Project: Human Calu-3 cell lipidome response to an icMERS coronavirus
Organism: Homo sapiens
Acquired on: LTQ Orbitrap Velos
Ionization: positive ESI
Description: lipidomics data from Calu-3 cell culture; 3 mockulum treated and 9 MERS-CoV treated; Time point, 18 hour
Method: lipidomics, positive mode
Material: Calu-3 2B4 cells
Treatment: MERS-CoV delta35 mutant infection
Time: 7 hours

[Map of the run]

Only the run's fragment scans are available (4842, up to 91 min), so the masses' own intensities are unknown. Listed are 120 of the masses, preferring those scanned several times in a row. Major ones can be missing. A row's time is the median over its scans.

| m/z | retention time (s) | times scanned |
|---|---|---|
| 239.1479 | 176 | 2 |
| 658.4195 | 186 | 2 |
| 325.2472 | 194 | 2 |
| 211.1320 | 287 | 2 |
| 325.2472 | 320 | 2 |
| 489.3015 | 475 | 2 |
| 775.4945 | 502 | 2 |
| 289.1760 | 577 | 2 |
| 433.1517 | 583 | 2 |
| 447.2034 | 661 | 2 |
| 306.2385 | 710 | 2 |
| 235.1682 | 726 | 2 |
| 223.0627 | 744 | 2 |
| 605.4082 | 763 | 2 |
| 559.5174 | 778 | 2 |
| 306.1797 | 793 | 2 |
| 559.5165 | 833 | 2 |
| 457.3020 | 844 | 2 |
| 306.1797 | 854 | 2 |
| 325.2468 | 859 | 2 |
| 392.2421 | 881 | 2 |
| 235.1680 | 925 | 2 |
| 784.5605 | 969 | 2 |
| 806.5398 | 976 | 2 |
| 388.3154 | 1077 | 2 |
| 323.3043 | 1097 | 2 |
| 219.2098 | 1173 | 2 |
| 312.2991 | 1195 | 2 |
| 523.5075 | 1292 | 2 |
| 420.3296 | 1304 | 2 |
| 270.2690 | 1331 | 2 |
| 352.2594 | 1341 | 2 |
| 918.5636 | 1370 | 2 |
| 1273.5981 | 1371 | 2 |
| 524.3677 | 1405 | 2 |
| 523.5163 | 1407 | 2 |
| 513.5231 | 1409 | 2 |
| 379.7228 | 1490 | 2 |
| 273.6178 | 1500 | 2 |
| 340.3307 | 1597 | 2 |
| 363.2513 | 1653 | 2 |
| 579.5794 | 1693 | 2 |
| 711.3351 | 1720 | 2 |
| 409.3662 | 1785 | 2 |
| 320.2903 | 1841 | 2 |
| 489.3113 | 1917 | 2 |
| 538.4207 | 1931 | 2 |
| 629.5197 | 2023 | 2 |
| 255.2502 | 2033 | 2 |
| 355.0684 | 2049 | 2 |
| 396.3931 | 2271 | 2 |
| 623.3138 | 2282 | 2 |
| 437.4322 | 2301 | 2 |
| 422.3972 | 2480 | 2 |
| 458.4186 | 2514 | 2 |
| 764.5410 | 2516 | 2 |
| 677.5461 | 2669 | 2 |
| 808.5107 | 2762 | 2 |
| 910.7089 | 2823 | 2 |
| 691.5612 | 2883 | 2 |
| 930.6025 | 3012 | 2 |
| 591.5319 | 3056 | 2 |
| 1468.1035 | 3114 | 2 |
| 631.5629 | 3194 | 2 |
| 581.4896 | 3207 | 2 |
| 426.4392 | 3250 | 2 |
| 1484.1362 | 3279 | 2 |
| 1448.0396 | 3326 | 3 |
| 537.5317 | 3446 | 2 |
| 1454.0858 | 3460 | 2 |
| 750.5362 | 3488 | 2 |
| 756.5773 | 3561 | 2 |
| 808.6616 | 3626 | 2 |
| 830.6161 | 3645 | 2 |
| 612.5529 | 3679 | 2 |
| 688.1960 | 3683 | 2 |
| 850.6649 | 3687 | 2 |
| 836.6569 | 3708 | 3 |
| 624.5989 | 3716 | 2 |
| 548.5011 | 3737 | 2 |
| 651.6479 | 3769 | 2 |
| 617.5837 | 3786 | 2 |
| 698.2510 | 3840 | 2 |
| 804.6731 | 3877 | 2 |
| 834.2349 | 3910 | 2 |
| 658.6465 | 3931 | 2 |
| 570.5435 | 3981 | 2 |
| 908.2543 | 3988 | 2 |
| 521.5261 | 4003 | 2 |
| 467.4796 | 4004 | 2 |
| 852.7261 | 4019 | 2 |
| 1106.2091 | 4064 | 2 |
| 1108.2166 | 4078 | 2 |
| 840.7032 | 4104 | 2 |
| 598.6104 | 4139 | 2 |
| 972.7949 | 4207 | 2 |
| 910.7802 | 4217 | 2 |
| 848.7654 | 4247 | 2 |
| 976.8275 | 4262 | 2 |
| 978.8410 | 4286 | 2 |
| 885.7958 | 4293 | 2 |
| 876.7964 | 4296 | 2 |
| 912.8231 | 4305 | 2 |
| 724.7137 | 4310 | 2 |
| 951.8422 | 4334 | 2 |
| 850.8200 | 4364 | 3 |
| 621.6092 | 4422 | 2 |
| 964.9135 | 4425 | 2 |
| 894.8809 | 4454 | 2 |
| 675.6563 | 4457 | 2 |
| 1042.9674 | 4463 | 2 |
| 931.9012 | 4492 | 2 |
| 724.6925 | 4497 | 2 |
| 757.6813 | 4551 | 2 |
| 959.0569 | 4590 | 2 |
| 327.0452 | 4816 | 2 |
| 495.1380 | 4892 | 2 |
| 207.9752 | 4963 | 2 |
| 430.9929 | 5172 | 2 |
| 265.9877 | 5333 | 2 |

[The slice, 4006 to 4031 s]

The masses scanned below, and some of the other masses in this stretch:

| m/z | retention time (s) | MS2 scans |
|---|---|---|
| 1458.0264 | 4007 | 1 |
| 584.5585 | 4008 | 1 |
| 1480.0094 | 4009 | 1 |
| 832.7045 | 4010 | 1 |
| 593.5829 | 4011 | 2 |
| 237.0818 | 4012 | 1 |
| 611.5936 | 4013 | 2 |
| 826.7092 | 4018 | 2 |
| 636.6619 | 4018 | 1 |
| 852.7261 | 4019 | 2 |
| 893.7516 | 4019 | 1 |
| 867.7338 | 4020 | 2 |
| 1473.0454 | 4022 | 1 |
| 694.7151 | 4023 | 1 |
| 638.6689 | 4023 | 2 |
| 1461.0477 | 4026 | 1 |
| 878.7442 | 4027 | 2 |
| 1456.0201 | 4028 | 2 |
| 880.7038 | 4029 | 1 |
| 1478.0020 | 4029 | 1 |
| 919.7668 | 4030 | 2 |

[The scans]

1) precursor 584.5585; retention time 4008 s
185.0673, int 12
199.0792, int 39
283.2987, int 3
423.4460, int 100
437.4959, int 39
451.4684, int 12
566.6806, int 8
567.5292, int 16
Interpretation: Ion formula probably C36H74NO4+.

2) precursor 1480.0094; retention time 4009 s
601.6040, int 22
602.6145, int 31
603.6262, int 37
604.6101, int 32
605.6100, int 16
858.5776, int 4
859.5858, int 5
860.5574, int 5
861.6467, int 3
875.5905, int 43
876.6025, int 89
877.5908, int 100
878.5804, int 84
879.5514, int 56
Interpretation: Ion formula probably C81H148NaO17P2+. The selected precursor is its M+2 isotope peak.

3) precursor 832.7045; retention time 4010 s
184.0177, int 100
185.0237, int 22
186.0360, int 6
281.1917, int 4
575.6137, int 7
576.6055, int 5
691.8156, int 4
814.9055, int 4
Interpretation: Ion formula probably C48H97NO7P+. The selected precursor is its M+2 isotope peak.

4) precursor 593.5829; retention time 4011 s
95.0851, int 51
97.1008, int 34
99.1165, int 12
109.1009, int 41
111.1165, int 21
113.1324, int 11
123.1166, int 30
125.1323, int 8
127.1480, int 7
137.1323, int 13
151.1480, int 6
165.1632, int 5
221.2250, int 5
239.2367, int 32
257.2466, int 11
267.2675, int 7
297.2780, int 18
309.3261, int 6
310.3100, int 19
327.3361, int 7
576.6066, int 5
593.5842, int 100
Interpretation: Ion formula probably C39H77O3+. This scan alone may not settle the call.
Assigned peaks:
m/z 95.0851 C7H11+
m/z 97.1008 C7H13+
m/z 99.1165 C7H15+
m/z 109.1009 C8H13+
m/z 111.1165 C8H15+
m/z 113.1324 C8H17+
m/z 123.1166 C9H15+
m/z 125.1323 C9H17+
m/z 127.1480 C9H19+
m/z 137.1323 C10H17+
m/z 151.1480 C11H19+
m/z 165.1632 C12H21+
m/z 239.2367 C16H31O+
m/z 257.2466 C16H33O2+
m/z 267.2675 C18H35O+
m/z 297.2780 C19H37O2+
m/z 593.5842 precursor

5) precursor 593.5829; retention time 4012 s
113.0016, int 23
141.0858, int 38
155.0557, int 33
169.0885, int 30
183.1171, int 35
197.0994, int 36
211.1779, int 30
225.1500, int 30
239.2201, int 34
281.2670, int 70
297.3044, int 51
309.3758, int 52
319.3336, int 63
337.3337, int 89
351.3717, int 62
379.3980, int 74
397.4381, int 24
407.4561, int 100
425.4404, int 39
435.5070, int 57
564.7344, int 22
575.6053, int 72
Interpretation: Ion formula probably C39H77O3+. This scan alone may not settle the call. Some main peaks are unassigned, so the spectrum may be mixed.

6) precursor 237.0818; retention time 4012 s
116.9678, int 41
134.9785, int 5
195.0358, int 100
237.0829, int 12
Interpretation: Likely inorganic or metal-containing ion.

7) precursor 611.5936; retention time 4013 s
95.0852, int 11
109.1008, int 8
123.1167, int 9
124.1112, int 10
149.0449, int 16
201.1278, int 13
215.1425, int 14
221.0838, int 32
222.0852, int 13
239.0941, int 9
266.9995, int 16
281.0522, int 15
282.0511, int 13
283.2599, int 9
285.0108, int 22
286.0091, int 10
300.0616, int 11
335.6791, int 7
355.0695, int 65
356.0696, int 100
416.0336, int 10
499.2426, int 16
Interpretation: Fragments with one fitting formula: 124.1112 C8H14N+, 123.1167 C9H15+, 109.1008 C8H13+, 95.0852 C7H11+.

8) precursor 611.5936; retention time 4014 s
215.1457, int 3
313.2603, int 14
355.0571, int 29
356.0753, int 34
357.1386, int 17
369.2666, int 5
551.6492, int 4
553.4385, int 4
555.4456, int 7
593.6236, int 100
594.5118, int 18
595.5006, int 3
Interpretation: Composition C39H79O4+; not identified further. This scan alone may not settle the call. Some main peaks are unassigned, so the spectrum may be mixed.

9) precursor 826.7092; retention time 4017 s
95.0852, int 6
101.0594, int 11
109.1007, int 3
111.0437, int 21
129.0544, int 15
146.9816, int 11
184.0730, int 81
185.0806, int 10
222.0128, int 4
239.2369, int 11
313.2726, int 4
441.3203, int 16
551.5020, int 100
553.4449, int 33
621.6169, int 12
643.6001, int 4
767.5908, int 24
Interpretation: Fragments with one fitting formula: 129.0544 C6H9O3+, 95.0852 C7H11+.

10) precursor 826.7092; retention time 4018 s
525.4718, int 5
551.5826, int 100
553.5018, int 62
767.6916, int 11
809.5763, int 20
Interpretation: Composition C49H96NO8+; not identified further. This scan alone may not settle the call.

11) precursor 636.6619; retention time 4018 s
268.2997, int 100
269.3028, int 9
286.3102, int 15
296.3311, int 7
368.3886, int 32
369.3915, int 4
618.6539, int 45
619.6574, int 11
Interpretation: Tentatively N-[(2S,3R)-3-hydroxyoctadecan-2-yl]tetracosanamide, CCCCCCCCCCCCCCCCCCCCCCCC(=O)NC(C)C(O)CCCCCCCCCCCCCCC or a related isomer (C42H85NO2, [M+H]+).
Assigned peaks:
m/z 268.2997 C18H38N+
m/z 286.3102 C18H40NO+
m/z 296.3311 C20H42N+
m/z 368.3886 C24H50NO+
m/z 618.6539 C42H84NO+

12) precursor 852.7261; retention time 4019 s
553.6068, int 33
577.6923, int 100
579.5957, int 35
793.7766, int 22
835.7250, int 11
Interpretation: Ion formula probably C51H98NO8+. This scan alone may not settle the call.

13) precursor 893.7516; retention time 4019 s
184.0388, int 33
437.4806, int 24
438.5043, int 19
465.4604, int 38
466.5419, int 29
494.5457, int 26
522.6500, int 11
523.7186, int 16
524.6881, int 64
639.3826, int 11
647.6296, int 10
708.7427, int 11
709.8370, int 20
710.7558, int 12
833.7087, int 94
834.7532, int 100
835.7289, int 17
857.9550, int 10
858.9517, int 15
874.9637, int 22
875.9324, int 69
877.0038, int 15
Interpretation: Ion formula probably C53H101N2O8+. This ion alone may not settle the call.

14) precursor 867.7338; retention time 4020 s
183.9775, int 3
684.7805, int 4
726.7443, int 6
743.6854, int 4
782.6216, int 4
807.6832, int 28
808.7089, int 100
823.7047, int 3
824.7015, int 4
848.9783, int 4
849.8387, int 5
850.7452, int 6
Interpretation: Composition C51H99N2O8+; not identified further. This ion alone may not settle the call.

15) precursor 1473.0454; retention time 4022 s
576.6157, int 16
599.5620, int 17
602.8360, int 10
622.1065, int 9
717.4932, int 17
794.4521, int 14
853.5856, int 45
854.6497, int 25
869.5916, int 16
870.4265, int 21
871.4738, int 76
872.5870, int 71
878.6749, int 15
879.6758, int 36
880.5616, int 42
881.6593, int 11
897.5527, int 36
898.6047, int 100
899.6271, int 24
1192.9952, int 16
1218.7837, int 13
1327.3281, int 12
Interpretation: Ion formula probably C81H152NO17P2+. Some main peaks are unassigned, so the spectrum may be mixed.

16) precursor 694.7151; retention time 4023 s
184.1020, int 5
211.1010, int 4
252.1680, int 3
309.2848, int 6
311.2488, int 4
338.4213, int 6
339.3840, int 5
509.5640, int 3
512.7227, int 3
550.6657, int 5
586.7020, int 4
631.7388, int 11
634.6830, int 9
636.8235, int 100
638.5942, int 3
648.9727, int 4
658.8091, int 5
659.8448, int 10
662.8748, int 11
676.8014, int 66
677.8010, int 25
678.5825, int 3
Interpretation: Likely inorganic or metal-containing ion.

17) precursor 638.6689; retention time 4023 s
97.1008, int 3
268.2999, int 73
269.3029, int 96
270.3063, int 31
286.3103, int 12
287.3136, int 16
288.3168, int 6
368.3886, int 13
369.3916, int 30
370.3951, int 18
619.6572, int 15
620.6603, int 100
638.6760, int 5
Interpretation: Ion formula probably C42H86NO2+. The selected precursor is its M+2 isotope peak.

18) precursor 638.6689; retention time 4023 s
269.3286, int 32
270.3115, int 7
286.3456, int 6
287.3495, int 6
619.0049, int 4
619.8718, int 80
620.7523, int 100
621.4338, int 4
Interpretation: Ion formula probably C42H86NO2+. The selected precursor is its M+2 isotope peak.

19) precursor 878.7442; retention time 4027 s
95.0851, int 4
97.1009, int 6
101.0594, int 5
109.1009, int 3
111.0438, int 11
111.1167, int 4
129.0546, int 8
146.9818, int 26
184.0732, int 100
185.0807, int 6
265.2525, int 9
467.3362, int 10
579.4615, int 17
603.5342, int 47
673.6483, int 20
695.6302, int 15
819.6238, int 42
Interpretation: Fragments with one fitting formula: 129.0546 C6H9O3+, 111.0438 C6H7O2+, 101.0594 C5H9O2+, 97.1009 C7H13+.

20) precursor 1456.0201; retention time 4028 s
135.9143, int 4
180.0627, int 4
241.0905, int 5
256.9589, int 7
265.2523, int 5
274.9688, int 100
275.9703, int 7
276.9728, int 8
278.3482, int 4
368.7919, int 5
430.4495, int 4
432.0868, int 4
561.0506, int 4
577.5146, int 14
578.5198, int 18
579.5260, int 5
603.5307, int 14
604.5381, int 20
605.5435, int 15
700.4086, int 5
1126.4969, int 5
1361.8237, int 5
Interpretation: Ion formula probably C81H149O17P2+. This ion alone may not settle the call.

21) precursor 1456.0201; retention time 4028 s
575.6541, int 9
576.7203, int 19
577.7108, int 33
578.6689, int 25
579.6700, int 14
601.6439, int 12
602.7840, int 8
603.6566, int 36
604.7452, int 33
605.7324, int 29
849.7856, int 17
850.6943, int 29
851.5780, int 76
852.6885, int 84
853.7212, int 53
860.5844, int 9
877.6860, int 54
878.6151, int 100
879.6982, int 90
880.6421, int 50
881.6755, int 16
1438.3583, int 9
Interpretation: Ion formula probably C81H149O17P2+. This ion alone may not settle the call. Some main peaks are unassigned, so the spectrum may be mixed.

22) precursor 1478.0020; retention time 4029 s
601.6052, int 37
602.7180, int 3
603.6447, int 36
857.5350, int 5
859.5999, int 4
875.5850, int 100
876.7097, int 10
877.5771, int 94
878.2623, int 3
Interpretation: Ion formula probably C81H148NaO17P2+. This scan alone may not settle the call. Some main peaks are unassigned, so the spectrum may be mixed.

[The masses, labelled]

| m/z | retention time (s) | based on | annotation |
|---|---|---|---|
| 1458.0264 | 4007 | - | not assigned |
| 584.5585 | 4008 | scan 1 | tentatively C36H74NO4+ |
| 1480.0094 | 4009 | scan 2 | perhaps an isotope peak of C81H148NaO17P2+ |
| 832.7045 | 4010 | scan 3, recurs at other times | perhaps an isotope peak of C48H97NO7P+ (perhaps background, or a peak's tail) |
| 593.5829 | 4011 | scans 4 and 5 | tentatively C39H77O3+ |
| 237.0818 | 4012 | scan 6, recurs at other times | probably an inorganic or metal-containing ion (perhaps background, or a peak's tail) |
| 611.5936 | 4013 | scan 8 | probably C39H79O4+ (the spectrum may be mixed) |
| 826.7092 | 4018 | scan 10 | probably C49H96NO8+ |
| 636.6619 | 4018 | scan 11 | tentatively N-[(2S,3R)-3-hydroxyoctadecan-2-yl]tetracosanamide or an isomer, C42H85NO2 [M+H]+ |
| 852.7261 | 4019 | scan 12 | tentatively C51H98NO8+ |
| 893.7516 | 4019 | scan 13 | tentatively C53H101N2O8+ |
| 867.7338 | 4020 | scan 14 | probably C51H99N2O8+ |
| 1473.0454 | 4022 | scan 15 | tentatively C81H152NO17P2+ (the spectrum may be mixed) |
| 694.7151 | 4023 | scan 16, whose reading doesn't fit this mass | not assigned |
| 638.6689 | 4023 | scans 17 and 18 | perhaps an isotope peak of C42H86NO2+ |
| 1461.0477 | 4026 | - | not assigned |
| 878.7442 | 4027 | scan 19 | not assigned |
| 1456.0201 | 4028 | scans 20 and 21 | tentatively C81H149O17P2+ |
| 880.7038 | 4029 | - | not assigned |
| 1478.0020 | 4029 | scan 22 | tentatively C81H148NaO17P2+ (the spectrum may be mixed) |
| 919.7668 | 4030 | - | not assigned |